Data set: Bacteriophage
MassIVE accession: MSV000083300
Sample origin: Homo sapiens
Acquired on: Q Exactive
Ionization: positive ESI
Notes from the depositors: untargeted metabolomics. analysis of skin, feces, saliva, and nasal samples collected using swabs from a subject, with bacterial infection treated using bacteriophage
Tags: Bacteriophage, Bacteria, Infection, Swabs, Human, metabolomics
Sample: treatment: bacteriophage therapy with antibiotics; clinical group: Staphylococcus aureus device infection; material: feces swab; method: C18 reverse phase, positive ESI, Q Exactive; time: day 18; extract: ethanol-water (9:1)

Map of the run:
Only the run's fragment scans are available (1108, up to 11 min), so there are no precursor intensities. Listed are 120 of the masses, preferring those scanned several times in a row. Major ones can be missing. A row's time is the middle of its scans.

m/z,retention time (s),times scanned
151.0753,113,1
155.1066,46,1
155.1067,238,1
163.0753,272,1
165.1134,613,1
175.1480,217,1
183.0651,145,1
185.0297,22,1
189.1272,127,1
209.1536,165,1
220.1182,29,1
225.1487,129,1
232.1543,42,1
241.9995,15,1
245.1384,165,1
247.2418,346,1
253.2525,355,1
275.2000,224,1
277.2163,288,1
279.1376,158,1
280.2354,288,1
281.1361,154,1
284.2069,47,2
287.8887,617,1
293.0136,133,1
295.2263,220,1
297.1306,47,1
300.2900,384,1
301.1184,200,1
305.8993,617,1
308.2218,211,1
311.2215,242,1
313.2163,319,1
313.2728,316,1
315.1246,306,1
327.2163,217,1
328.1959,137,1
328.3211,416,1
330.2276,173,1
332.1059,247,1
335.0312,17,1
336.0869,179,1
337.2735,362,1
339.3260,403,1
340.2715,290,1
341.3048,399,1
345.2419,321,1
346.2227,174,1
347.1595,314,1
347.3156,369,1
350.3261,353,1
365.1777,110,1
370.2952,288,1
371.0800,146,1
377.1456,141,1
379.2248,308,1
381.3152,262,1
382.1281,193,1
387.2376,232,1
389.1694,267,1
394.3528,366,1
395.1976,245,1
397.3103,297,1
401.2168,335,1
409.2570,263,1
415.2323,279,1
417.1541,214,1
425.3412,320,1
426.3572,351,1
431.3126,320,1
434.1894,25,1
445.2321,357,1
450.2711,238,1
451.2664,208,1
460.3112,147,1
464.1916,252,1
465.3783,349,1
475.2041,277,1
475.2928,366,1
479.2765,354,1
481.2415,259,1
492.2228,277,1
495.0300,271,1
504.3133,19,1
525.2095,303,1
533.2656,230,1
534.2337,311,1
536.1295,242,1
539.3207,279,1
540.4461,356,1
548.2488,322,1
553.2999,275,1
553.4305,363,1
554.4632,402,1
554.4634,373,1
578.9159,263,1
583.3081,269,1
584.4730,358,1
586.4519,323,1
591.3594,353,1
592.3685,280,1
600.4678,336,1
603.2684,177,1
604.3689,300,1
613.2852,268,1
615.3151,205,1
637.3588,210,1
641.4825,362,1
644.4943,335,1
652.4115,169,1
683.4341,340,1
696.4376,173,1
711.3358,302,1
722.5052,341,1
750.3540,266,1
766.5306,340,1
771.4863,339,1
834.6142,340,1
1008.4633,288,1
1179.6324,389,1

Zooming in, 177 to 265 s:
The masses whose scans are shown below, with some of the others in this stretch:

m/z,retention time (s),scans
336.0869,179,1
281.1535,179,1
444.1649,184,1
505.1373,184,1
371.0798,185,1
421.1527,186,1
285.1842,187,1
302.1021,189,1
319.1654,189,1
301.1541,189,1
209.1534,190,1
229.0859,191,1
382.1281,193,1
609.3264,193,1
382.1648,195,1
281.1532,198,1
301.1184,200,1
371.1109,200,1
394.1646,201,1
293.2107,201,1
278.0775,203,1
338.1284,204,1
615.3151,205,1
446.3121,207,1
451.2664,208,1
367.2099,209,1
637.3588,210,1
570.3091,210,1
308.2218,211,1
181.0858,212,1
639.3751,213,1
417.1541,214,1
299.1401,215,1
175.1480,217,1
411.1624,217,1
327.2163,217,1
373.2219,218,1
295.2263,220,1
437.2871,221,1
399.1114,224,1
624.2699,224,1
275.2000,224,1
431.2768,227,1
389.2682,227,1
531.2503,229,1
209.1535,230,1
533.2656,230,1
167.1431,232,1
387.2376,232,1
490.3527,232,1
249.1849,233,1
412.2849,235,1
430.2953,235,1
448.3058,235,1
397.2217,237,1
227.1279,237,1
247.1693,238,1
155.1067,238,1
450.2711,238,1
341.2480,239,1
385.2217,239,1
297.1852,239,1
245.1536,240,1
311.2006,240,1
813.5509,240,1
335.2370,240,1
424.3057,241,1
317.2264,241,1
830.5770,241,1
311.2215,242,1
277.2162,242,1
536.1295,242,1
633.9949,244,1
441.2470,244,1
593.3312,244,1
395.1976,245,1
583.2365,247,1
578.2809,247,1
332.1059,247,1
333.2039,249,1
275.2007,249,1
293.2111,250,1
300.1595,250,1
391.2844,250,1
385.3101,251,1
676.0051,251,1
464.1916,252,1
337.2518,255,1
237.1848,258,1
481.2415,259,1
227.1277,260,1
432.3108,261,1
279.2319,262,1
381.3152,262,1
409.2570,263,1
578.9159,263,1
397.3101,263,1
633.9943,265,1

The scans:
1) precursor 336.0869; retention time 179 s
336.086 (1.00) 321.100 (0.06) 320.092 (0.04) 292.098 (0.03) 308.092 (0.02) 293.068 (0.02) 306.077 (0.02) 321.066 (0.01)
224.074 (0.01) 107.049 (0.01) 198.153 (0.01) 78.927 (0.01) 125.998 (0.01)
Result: The ion is C19H14NO5+.

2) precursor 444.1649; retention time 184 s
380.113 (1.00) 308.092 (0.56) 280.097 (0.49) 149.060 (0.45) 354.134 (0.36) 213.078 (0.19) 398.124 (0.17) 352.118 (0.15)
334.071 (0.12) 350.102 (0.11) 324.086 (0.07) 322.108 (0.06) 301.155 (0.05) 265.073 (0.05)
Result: Ranked ion formulas (unconfirmed): C23H26NO8+ 0.87. Under C23H26NO8+: assigned product ions: 398.124 C21H20NO7+, 380.113 C21H18NO6+, 354.134 C20H20NO5+, 352.118 C20H18NO5+, 350.102 C20H16NO5+, 324.086 C18H14NO5+, 322.108 C19H16NO4+, 308.092 C18H14NO4+, 280.097 C17H14NO3+, 149.060 C9H9O2+. Mass differences fit C2H6O to 398.124.

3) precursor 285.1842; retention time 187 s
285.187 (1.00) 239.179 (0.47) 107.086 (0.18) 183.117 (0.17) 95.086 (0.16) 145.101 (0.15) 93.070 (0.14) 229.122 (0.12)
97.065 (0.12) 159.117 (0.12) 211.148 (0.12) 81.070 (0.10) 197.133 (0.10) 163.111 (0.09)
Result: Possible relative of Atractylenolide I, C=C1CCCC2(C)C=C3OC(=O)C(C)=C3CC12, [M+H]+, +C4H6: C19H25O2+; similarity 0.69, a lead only. Ranked ion formulas (unconfirmed): C19H25O2+ 0.88. Under C19H25O2+: peaks explained: 239.179 C18H23+, 229.122 C15H17O2+, 211.148 C16H19+, 197.133 C15H17+, 183.117 C14H15+, 163.111 C11H15O+, 159.117 C12H15+, 145.101 C11H13+, 107.086 C8H11+, 97.065 C6H9O+, 95.086 C7H11+, 93.070 C7H9+, 81.070 C6H9+. Mass differences fit CH2O2 to 239.179, C4H8 to 229.122.

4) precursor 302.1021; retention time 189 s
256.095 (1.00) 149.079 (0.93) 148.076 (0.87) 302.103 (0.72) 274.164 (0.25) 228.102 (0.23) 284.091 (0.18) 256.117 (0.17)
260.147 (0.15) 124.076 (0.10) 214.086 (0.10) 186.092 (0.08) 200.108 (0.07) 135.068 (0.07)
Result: The ion is C16H16NO5+. This scan alone may not settle the call.

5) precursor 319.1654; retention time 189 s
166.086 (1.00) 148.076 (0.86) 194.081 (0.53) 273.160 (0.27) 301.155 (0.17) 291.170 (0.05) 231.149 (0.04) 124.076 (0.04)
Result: Likely formula C17H22N2O4 ([M+H]+, ion C17H23N2O4+).
Peaks:
124.076 = C7H10NO+ (loss of C10H13NO3)
148.076 = C9H10NO+ (loss of C8H13NO3)
166.086 = C9H12NO2+ (loss of C8H11NO2)
194.081 = C10H12NO3+ (loss of C7H11NO)
231.149 = C14H19N2O+ (loss of C3H4O3)
273.160 = C16H21N2O2+ (loss of CH2O2)
291.170 = C16H23N2O3+ (loss of CO)
301.155 = C17H21N2O3+ (loss of H2O)

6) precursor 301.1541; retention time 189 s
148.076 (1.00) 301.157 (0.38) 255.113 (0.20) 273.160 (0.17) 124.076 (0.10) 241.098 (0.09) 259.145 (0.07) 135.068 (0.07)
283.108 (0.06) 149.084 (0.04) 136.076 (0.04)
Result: Appears at about the same time as scan 5, and together they fit one molecule, C17H22N2O4, as [M+H]+ there and [M+H-H2O]+ here. That would make the ion C17H21N2O3+.
Peaks:
124.076 = C7H10NO+ (loss of C10H11NO2)
136.076 = C8H10NO+ (loss of C9H11NO2)
148.076 = C9H10NO+ (loss of C8H11NO2)
241.098 = C14H13N2O2+ (loss of C3H8O)
255.113 = C15H15N2O2+ (loss of C2H6O)
259.145 = C15H19N2O2+ (loss of C2H2O)
273.160 = C16H21N2O2+ (loss of CO)
301.157 = precursor

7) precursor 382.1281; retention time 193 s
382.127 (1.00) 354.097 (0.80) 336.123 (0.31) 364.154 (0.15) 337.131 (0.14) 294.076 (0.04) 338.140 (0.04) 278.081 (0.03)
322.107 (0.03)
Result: Best ion formula, uncertain: C21H20NO6+.
Peaks:
278.081 = C17H12NO3+ (loss of C4H8O3)
294.076 = C17H12NO4+ (loss of C4H8O2)
322.107 = C19H16NO4+ (loss of C2H4O2)
336.123 = C20H18NO4+ (loss of CH2O2)
337.131 = C20H19NO4+•
354.097 = C19H16NO6+ (loss of C2H4)
382.127 = precursor

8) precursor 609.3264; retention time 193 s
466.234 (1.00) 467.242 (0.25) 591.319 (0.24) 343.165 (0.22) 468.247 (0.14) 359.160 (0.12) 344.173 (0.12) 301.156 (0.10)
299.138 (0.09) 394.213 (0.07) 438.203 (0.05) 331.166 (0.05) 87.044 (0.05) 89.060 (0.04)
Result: Likely formula C33H44N4O7 ([M+H]+, ion C33H45N4O7+). Likely class: Tetrapyrroles and derivatives.
Peaks:
87.044 = C4H7O2+
299.138 = C17H19N2O3+
331.166 = C18H23N2O4+
343.165 = C19H23N2O4+
344.173 = C19H24N2O4+•
359.160 = C19H23N2O5+
394.213 = C23H28N3O3+
438.203 = C24H28N3O5+ (loss of C9H17NO2)
466.234 = C26H32N3O5+ (loss of C7H13NO2)
591.319 = C33H43N4O6+ (loss of H2O)

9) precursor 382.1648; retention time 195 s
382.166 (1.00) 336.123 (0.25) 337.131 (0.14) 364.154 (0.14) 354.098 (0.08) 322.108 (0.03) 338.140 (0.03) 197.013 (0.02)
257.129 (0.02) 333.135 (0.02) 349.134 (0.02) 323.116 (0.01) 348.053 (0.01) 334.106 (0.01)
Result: Likely formula C22H23NO5 ([M+H]+, ion C22H24NO5+).
Peaks:
322.108 = C19H16NO4+ (loss of C3H8O)
336.123 = C20H18NO4+ (loss of C2H6O)
337.131 = C20H19NO4+•
364.154 = C22H22NO4+ (loss of H2O)
382.166 = precursor

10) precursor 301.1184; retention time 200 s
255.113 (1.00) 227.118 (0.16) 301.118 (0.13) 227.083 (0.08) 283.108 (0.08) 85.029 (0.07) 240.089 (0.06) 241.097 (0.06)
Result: Likely formula C16H16N2O4 ([M+H]+, ion C16H17N2O4+).
Possible structures for C16H16N2O4 [M+H]+ (probability):
0.05 C=CC1=C(C)C(=CC2=C(C)C(=CCC(=O)O)C(=O)N2)NC1=O (in silico)
0.05 C=CC1=C(C)C(=O)NC1=CC1=C(C)C(=CCC(=O)O)C(=O)N1 (in silico)
0.90 other
Peaks:
85.029 = C4H5O2+
227.083 = C13H11N2O2+ (loss of C3H6O2)
227.118 = C14H15N2O+ (loss of C2H2O3)
241.097 = C14H13N2O2+ (loss of C2H4O2)
255.113 = C15H15N2O2+ (loss of CH2O2)
283.108 = C16H15N2O3+ (loss of H2O)
301.118 = precursor

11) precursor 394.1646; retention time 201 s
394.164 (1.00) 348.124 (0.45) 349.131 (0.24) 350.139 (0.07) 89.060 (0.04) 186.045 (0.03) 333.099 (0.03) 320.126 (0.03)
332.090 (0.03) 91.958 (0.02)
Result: The ion is C23H24NO5+.
Peaks:
348.124 = C21H18NO4+ (loss of C2H6O)
349.131 = C21H19NO4+•
350.139 = C21H20NO4+ (loss of C2H4O)
394.164 = precursor

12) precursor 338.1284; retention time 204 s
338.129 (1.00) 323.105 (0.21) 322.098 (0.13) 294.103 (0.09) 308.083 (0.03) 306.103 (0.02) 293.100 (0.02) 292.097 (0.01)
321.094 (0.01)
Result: Ranked ion formulas (unconfirmed): C22H16N3O+ 0.79. Top candidate: [M+H]+ of C22H15N3O. Under C22H16N3O+: fragment formulas: 322.098 C21H12N3O+, 306.103 C21H12N3+, 294.103 C20H12N3+.

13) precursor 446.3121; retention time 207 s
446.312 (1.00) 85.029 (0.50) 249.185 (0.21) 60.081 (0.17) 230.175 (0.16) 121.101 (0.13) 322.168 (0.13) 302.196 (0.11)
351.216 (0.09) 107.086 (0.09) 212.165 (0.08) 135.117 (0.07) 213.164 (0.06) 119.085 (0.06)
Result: Best ion formula, uncertain: C23H44NO7+. This ion alone may not settle the call.
Peaks:
85.029 = C4H5O2+
107.086 = C8H11+
119.085 = C9H11+
121.101 = C9H13+
135.117 = C10H15+
212.165 = C12H22NO2+
213.164 = C16H21+
230.175 = C12H24NO3+
302.196 = C15H28NO5+ (loss of C8H16O2)
351.216 = C20H31O5+
446.312 = precursor

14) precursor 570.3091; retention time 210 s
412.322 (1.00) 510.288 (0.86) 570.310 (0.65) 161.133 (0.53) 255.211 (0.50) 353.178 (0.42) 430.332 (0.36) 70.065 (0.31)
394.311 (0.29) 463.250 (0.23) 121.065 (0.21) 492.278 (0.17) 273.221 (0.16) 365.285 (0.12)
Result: Likely formula C29H47NO8S ([M+H]+, ion C29H48NO8S+).
Peaks:
70.065 = C4H8N+
121.065 = C8H9O+
161.133 = C12H17+
255.211 = C19H27+
273.221 = C19H29O+
353.178 = C19H29O4S+
365.285 = C26H37O+
394.311 = C27H40NO+
412.322 = C27H42NO2+ (loss of C2H6O6S)
430.332 = C27H44NO3+ (loss of C2H4O5S)
463.250 = C26H39O5S+ (loss of C3H9NO3)
492.278 = C27H42NO5S+ (loss of C2H6O3)
510.288 = C27H44NO6S+ (loss of C2H4O2)
570.310 = precursor

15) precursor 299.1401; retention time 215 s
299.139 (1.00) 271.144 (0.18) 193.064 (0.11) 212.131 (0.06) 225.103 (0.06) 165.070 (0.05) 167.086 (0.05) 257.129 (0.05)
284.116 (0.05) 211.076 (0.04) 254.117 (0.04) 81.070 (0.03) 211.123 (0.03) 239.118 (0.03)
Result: Mass differences fit C2H2O to 257.129, C2H4O2 to 239.118. By mass alone: 167.086 C13H11+, 81.070 C6H9+.

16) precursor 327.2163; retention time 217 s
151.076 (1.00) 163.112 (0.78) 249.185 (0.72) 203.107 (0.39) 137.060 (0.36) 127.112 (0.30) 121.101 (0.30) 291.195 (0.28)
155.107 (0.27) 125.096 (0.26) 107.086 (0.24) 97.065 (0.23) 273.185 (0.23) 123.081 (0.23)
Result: The ion is C18H31O5+.
Peaks:
97.065 = C6H9O+
107.086 = C8H11+
121.101 = C9H13+
123.081 = C8H11O+
125.096 = C8H13O+
127.112 = C8H15O+
137.060 = C8H9O2+ (loss of C10H22O3)
151.076 = C9H11O2+ (loss of C9H20O3)
155.107 = C9H15O2+ (loss of C9H16O3)
163.112 = C11H15O+ (loss of C7H16O4)
249.185 = C16H25O2+ (loss of C2H6O3)
273.185 = C18H25O2+ (loss of 3 H2O)
291.195 = C18H27O3+ (loss of 2 H2O)

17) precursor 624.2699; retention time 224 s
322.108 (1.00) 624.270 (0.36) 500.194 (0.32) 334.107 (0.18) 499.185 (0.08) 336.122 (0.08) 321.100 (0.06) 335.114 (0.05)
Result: No annotation.

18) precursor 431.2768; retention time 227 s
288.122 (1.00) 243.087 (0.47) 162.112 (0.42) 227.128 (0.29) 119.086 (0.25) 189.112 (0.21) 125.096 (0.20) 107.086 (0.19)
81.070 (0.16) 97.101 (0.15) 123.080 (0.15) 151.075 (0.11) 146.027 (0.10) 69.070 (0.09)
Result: Best ion formula, uncertain: C24H40NaO5+. This ion alone may not settle the call.

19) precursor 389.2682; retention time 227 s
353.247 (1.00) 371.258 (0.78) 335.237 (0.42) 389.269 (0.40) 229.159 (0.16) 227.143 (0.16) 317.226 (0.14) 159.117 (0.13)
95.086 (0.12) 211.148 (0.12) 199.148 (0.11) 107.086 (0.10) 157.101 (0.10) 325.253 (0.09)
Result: The ion is C24H37O4+. Likely class: Steroids and steroid derivatives.
Peaks:
95.086 = C7H11+
107.086 = C8H11+
157.101 = C12H13+
159.117 = C12H15+
199.148 = C15H19+ (loss of C9H18O4)
211.148 = C16H19+ (loss of C8H18O4)
227.143 = C16H19O+ (loss of C8H18O3)
229.159 = C16H21O+ (loss of C8H16O3)
317.226 = C24H29+
325.253 = C23H33O+ (loss of CH2O2 + H2O)
335.237 = C24H31O+ (loss of 3 H2O)
353.247 = C24H33O2+ (loss of 2 H2O)
371.258 = C24H35O3+ (loss of H2O)
389.269 = precursor

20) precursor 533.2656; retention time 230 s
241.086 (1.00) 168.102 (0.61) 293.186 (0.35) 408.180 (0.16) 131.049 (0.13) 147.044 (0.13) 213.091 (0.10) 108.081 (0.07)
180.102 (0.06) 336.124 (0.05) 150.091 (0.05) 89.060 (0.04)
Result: By mass alone: 168.102 C9H14NO2+, 150.091 C9H12NO+, 108.081 C7H10N+.

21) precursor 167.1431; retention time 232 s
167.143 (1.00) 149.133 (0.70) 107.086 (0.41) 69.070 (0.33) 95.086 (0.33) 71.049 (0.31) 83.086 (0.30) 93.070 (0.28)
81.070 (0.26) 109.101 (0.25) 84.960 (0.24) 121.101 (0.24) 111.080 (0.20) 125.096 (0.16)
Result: Level 3: related to the [M+H-H2O]+ ion of Citronellic acid, CC(C)=CCCC(C)CC(=O)O, with +CH2 (+14.0157 Da). Ion formula C11H19O+. Most simply one more CH2 (methylated form or homolog), position undetermined. The link is tentative.
Peaks:
69.070 = C5H9+ (loss of C6H10O)
71.049 = C4H7O+ (loss of C7H12)
81.070 = C6H9+ (loss of C5H10O)
83.086 = C6H11+ (loss of C5H8O)
93.070 = C7H9+ (loss of C4H10O)
95.086 = C7H11+ (loss of C4H8O)
107.086 = C8H11+ (loss of C3H8O)
109.101 = C8H13+ (loss of C3H6O)
111.080 = C7H11O+ (loss of C4H8)
121.101 = C9H13+ (loss of C2H6O)
125.096 = C8H13O+ (loss of C3H6)
149.133 = C11H17+ (loss of H2O)
167.143 = precursor

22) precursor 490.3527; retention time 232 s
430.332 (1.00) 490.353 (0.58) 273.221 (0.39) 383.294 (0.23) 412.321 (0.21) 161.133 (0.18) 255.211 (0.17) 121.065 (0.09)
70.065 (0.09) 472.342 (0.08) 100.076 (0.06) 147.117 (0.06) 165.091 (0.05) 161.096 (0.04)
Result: The ion is C29H48NO5+. Likely class: Steroids and steroid derivatives.
Peaks:
70.065 = C4H8N+
100.076 = C5H10NO+
121.065 = C8H9O+
147.117 = C11H15+
161.096 = C11H13O+
161.133 = C12H17+
165.091 = C10H13O2+
255.211 = C19H27+
273.221 = C19H29O+
383.294 = C26H39O2+ (loss of C3H9NO3)
412.321 = C27H42NO2+ (loss of C2H6O3)
430.332 = C27H44NO3+ (loss of C2H4O2)
472.342 = C29H46NO4+ (loss of H2O)
490.353 = precursor

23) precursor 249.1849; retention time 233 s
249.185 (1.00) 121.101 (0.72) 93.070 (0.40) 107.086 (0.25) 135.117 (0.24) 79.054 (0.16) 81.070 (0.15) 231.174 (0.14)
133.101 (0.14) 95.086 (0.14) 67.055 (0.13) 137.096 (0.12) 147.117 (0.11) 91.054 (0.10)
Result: The ion is C16H25O2+.
Peaks:
67.055 = C5H7+ (loss of C11H18O2)
79.054 = C6H7+ (loss of C10H18O2)
81.070 = C6H9+ (loss of C10H16O2)
91.054 = C7H7+ (loss of C9H18O2)
93.070 = C7H9+ (loss of C9H16O2)
95.086 = C7H11+ (loss of C9H14O2)
107.086 = C8H11+ (loss of C8H14O2)
121.101 = C9H13+ (loss of C7H12O2)
133.101 = C10H13+ (loss of C6H12O2)
135.117 = C10H15+ (loss of C6H10O2)
137.096 = C9H13O+ (loss of C7H12O)
147.117 = C11H15+ (loss of C5H10O2)
231.174 = C16H23O+ (loss of H2O)
249.185 = precursor

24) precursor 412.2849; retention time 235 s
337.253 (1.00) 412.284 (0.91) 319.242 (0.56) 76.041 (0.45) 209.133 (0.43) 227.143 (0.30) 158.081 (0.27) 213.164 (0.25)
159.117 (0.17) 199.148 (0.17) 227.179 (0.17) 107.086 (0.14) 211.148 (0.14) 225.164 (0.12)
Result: Likely formula C26H41NO5 ([M+H-2H2O]+, ion C26H38NO3+).
Peaks:
107.086 = C8H11+
158.081 = C7H12NO3+
159.117 = C12H15+
199.148 = C15H19+
209.133 = C16H17+
211.148 = C16H19+
213.164 = C16H21+ (loss of C10H17NO3)
225.164 = C17H21+ (loss of C9H17NO3)
227.143 = C16H19O+ (loss of C10H19NO2)
227.179 = C17H23+ (loss of C9H15NO3)
319.242 = C24H31+ (loss of C2H7NO3)
337.253 = C24H33O+ (loss of C2H5NO2)
412.284 = precursor

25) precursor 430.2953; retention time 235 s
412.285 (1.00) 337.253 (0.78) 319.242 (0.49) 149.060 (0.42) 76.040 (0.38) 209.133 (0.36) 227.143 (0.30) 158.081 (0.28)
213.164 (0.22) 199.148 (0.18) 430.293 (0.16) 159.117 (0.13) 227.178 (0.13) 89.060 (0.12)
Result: Comes out with scan 24, and the two masses fit one molecule, C26H41NO5, as [M+H-2H2O]+ there and [M+H-H2O]+ here. So this ion is probably C26H40NO4+.
Peaks:
76.040 = C2H6NO2+
149.060 = C9H9O2+
158.081 = C7H12NO3+
159.117 = C12H15+
199.148 = C15H19+
209.133 = C16H17+
213.164 = C16H21+
227.143 = C16H19O+
319.242 = C24H31+
337.253 = C24H33O+ (loss of C2H7NO3)
412.285 = C26H38NO3+ (loss of H2O)
430.293 = precursor

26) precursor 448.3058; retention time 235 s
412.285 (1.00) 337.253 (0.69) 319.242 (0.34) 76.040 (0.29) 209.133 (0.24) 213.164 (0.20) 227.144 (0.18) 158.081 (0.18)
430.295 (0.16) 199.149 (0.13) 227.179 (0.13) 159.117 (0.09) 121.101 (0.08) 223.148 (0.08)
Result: Elutes with scan 24, and together they fit one molecule, C26H41NO5, as [M+H-2H2O]+ there and [M+H]+ here. Without that clue: Level 2: glycocholic acid | C26H43NO6 | [M+H-H2O]+ | CC(CCC(=O)NCC(=O)O)C1CCC2C3C(O)CC4CC(O)CCC4(C)C3CC(O)C12C.
Peaks:
76.040 = C2H6NO2+
121.101 = C9H13+
158.081 = C7H12NO3+ from *C(C)CCC(=O)NCC(=O)O
159.117 = C12H15+
199.149 = C15H19+
209.133 = C16H17+
213.164 = C16H21+
223.148 = C17H19+
227.144 = C16H19O+
227.179 = C17H23+
319.242 = C24H31+
337.253 = C24H33O+
412.285 = C26H38NO3+ (loss of 2 H2O)
430.295 = C26H40NO4+ (loss of H2O)

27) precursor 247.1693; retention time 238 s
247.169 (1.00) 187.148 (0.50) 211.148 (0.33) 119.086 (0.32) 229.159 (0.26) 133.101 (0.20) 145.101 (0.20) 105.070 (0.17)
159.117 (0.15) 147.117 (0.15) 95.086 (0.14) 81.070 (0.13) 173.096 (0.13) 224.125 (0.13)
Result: The ion is C16H23O2+.
Peaks:
81.070 = C6H9+ (loss of C10H14O2)
95.086 = C7H11+ (loss of C9H12O2)
105.070 = C8H9+ (loss of C8H14O2)
119.086 = C9H11+ (loss of C7H12O2)
133.101 = C10H13+ (loss of C6H10O2)
145.101 = C11H13+ (loss of C5H10O2)
147.117 = C11H15+ (loss of C5H8O2)
159.117 = C12H15+ (loss of C4H8O2)
173.096 = C12H13O+ (loss of C4H10O)
187.148 = C14H19+ (loss of C2H4O2)
211.148 = C16H19+ (loss of 2 H2O)
229.159 = C16H21O+ (loss of H2O)
247.169 = precursor

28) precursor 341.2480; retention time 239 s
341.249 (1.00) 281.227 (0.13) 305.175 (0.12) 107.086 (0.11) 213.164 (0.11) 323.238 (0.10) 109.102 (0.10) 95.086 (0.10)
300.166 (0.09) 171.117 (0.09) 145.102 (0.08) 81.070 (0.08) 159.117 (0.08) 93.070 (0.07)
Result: The ion is C23H33O2+.
Peaks:
81.070 = C6H9+
93.070 = C7H9+
95.086 = C7H11+
107.086 = C8H11+
109.102 = C8H13+
145.102 = C11H13+ (loss of C12H20O2)
159.117 = C12H15+ (loss of C11H18O2)
171.117 = C13H15+ (loss of C10H18O2)
213.164 = C16H21+ (loss of C7H12O2)
281.227 = C21H29+ (loss of C2H4O2)
323.238 = C23H31O+ (loss of H2O)
341.249 = precursor

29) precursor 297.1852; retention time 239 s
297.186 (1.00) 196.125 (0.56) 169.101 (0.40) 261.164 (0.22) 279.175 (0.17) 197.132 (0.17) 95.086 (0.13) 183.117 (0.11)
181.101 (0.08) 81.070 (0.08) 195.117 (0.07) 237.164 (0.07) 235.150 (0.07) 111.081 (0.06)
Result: The ion is C20H25O2+.
Peaks:
81.070 = C6H9+
95.086 = C7H11+
111.081 = C7H11O+ (loss of C13H14O)
169.101 = C13H13+ (loss of C7H12O2)
181.101 = C14H13+ (loss of C6H12O2)
183.117 = C14H15+ (loss of C6H10O2)
195.117 = C15H15+ (loss of C5H10O2)
196.125 = C15H16+•
197.132 = C15H17+ (loss of C5H8O2)
237.164 = C18H21+ (loss of C2H4O2)
261.164 = C20H21+ (loss of 2 H2O)
279.175 = C20H23O+ (loss of H2O)
297.186 = precursor

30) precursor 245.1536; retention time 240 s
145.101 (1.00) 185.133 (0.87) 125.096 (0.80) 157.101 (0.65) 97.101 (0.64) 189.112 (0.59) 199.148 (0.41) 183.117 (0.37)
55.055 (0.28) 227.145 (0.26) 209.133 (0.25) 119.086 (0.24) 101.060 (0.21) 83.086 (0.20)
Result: The ion is C16H21O2+.
Peaks:
83.086 = C6H11+ (loss of C10H10O2)
97.101 = C7H13+ (loss of C9H8O2)
101.060 = C5H9O2+ (loss of C11H12)
119.086 = C9H11+ (loss of C7H10O2)
125.096 = C8H13O+ (loss of C8H8O)
145.101 = C11H13+ (loss of C5H8O2)
157.101 = C12H13+ (loss of C4H8O2)
183.117 = C14H15+ (loss of C2H6O2)
185.133 = C14H17+ (loss of C2H4O2)
199.148 = C15H19+ (loss of CH2O2)
209.133 = C16H17+ (loss of 2 H2O)

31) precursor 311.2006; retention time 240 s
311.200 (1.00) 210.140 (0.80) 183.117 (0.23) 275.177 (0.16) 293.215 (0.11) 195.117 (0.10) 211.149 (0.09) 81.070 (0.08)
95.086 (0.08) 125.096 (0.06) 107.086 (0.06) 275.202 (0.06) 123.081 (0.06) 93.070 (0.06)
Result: The ion is C21H27O2+.
Peaks:
81.070 = C6H9+
93.070 = C7H9+
95.086 = C7H11+
107.086 = C8H11+
123.081 = C8H11O+ (loss of C13H16O)
125.096 = C8H13O+ (loss of C13H14O)
183.117 = C14H15+ (loss of C7H12O2)
195.117 = C15H15+ (loss of C6H12O2)
210.140 = C16H18+•
211.149 = C16H19+ (loss of C5H8O2)
311.200 = precursor

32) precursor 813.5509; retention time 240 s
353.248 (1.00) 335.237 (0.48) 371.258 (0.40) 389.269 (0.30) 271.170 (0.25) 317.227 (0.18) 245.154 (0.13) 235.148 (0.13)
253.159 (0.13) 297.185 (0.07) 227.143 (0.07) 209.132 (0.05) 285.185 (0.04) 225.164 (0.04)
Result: The ion is C48H77O10+.
Peaks:
209.132 = C16H17+
225.164 = C17H21+
227.143 = C16H19O+
235.148 = C18H19+
245.154 = C16H21O2+
253.159 = C18H21O+
271.170 = C18H23O2+
285.185 = C19H25O2+
297.185 = C20H25O2+
317.227 = C24H29+
335.237 = C24H31O+
353.248 = C24H33O2+
371.258 = C24H35O3+
389.269 = C24H37O4+

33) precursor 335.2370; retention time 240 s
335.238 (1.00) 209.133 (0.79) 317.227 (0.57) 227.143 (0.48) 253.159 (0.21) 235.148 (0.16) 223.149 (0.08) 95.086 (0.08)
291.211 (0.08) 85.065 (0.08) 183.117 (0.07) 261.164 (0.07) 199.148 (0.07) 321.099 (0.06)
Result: Best ion formula, uncertain: C24H31O+. Possibly formed in the source.
Peaks:
85.065 = C5H9O+
95.086 = C7H11+
183.117 = C14H15+ (loss of C10H16O)
199.148 = C15H19+ (loss of C9H12O)
209.133 = C16H17+ (loss of C8H14O)
223.149 = C17H19+ (loss of C7H12O)
227.143 = C16H19O+ (loss of C8H12)
235.148 = C18H19+ (loss of C6H12O)
253.159 = C18H21O+ (loss of C6H10)
261.164 = C20H21+ (loss of C4H10O)
291.211 = C22H27+ (loss of C2H4O)
317.227 = C24H29+ (loss of H2O)
335.238 = precursor

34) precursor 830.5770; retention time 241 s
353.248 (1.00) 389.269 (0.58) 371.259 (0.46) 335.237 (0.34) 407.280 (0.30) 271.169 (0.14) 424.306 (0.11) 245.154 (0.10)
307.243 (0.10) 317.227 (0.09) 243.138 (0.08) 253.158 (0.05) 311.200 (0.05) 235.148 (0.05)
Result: [2M+NH4]+ of C24H38O5; best candidate, uncertain: 3-alpha-7-beta-12-keto, CC(CCC(=O)O)C1CCC2C3C(O)CC4CC(O)CCC4(C)C3CC(=O)C12C. This ion alone may not settle the call.
Peaks:
235.148 = C18H19+
243.138 = C16H19O2+
245.154 = C16H21O2+
253.158 = C18H21O+
271.169 = C18H23O2+
307.243 = C23H31+
311.200 = C21H27O2+
317.227 = C24H29+
335.237 = C24H31O+
353.248 = C24H33O2+
371.259 = C24H35O3+
389.269 = C24H37O4+
407.280 = C24H39O5+
424.306 = C24H42NO5+

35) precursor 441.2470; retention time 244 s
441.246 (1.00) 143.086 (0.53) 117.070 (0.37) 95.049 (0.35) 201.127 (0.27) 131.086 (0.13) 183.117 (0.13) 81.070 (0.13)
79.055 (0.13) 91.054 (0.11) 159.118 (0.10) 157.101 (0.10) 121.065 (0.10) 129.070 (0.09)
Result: C23H37O8+ fits the precursor's mass; [M+H]+ of C23H36O8. Structure not assigned.
Peaks:
79.055 = C6H7+
81.070 = C6H9+
91.054 = C7H7+
95.049 = C6H7O+
117.070 = C9H9+
121.065 = C8H9O+
129.070 = C10H9+
131.086 = C10H11+
143.086 = C11H11+
157.101 = C12H13+
159.118 = C12H15+
183.117 = C14H15+
201.127 = C14H17O+
441.246 = precursor

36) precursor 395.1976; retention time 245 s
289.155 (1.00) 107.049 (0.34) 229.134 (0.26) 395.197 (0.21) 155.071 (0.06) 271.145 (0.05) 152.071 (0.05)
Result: Likely formula C23H26N2O4 ([M+H]+, ion C23H27N2O4+).
Peaks:
107.049 = C7H7O+
152.071 = C8H10NO2+
155.071 = C8H11O3+
229.134 = C14H17N2O+ (loss of C9H10O3)
271.145 = C16H19N2O2+ (loss of C7H8O2)
289.155 = C16H21N2O3+ (loss of C7H6O)
395.197 = precursor

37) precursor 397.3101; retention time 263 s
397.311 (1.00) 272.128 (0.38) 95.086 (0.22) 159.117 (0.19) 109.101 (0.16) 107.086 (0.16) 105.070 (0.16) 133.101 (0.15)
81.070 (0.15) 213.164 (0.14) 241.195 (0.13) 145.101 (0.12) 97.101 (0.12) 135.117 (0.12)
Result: The ion is C27H41O2+.
Peaks:
81.070 = C6H9+
95.086 = C7H11+
97.101 = C7H13+
105.070 = C8H9+
107.086 = C8H11+
109.101 = C8H13+
133.101 = C10H13+
135.117 = C10H15+
145.101 = C11H13+
159.117 = C12H15+
213.164 = C16H21+ (loss of C11H20O2)
241.195 = C18H25+ (loss of C9H16O2)
397.311 = precursor

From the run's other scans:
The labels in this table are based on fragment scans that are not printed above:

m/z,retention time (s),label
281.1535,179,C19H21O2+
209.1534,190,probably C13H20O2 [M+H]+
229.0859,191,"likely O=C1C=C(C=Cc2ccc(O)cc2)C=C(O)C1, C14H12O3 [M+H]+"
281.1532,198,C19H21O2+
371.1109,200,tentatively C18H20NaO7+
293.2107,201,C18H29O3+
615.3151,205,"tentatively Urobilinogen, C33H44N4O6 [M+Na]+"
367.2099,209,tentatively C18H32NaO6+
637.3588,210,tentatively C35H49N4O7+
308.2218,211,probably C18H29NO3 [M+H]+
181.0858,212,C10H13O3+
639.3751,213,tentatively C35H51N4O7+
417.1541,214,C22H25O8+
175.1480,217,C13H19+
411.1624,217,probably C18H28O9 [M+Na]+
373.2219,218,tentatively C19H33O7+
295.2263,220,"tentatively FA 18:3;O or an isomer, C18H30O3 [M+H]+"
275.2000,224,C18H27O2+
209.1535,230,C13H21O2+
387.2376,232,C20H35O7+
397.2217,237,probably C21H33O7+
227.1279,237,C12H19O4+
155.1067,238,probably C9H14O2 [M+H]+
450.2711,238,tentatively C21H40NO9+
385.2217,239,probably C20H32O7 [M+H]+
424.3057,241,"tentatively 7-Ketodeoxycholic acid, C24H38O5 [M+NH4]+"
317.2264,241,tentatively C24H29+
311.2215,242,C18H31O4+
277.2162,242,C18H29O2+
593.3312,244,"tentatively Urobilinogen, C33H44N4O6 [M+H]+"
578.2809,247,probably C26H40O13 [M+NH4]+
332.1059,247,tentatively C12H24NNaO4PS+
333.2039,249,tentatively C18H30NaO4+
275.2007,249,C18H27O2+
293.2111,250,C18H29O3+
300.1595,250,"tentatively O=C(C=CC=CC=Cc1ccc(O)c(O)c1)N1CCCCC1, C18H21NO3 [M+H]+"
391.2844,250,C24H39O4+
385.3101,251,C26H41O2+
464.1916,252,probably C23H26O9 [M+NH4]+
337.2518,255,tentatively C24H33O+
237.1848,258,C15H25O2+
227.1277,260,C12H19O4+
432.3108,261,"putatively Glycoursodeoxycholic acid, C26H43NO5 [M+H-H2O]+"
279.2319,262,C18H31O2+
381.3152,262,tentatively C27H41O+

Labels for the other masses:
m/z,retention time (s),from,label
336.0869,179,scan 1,probably C19H14NO5+
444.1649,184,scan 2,unassigned
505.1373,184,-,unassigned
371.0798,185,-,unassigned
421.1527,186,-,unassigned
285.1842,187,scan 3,unassigned
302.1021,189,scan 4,probably C16H16NO5+
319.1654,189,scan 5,probably C17H22N2O4 [M+H]+
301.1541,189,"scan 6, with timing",probably [M+H-H2O]+ of the molecule that gives 319.1654 (C17H22N2O4)
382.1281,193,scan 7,tentatively C21H20NO6+
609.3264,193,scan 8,probably C33H44N4O7 [M+H]+
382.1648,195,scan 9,probably C22H23NO5 [M+H]+
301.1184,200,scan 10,probably C16H16N2O4 [M+H]+
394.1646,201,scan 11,C23H24NO5+
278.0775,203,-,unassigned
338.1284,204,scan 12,unassigned
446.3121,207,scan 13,tentatively C23H44NO7+
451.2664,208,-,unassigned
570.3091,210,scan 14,probably C29H47NO8S [M+H]+
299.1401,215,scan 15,unassigned
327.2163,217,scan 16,C18H31O5+
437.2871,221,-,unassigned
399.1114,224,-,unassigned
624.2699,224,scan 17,unassigned
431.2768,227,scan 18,tentatively C24H40NaO5+
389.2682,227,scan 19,C24H37O4+
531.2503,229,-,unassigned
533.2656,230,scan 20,unassigned
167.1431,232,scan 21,C11H19O+
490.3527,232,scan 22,C29H48NO5+
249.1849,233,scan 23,C16H25O2+
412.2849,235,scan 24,probably C26H41NO5 [M+H-2H2O]+
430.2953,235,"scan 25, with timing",probably [M+H-2H2O]+ of the molecule that gives 448.3058 (putatively glycocholic acid)
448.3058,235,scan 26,"putatively glycocholic acid, C26H43NO6 [M+H-H2O]+"
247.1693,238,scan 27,C16H23O2+
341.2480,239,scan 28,C23H33O2+
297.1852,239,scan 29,C20H25O2+
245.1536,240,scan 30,C16H21O2+
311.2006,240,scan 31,C21H27O2+
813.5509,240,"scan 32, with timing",probably [2M+H]+ of the molecule that gives 424.3057 (tentatively 7-Ketodeoxycholic acid)
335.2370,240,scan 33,tentatively C24H31O+
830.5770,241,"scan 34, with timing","tentatively 3-alpha-7-beta-12-keto, C24H38O5 [2M+NH4]+, though it may just be [2M+NH4]+ of the molecule that gives 424.3057 (tentatively 7-Ketodeoxycholic acid)"
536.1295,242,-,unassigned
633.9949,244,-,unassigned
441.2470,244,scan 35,probably C23H36O8 [M+H]+
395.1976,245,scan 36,probably C23H26N2O4 [M+H]+
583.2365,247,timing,probably [M+Na]+ of the molecule that gives 578.2809 (C26H40O13)
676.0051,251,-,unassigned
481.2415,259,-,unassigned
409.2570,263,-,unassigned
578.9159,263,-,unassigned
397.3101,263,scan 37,C27H41O2+
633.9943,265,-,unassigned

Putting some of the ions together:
- At 189 s, 2 masses probably come from one molecule, C17H22N2O4: 319.1654 [M+H]+ and 301.1541 [M+H-H2O]+.
- At 235 s, 2 masses probably come from one molecule, putatively glycocholic acid (C26H43NO6): 448.3058 [M+H-H2O]+ and 430.2953 [M+H-2H2O]+.
- At 241 s, 2 masses probably come from one molecule, tentatively 7-Ketodeoxycholic acid (C24H38O5): 424.3057 [M+NH4]+ and 813.5509 [2M+H]+.
- At 247 s, 2 masses probably come from one molecule, C26H40O13: 578.2809 [M+NH4]+ and 583.2365 [M+Na]+.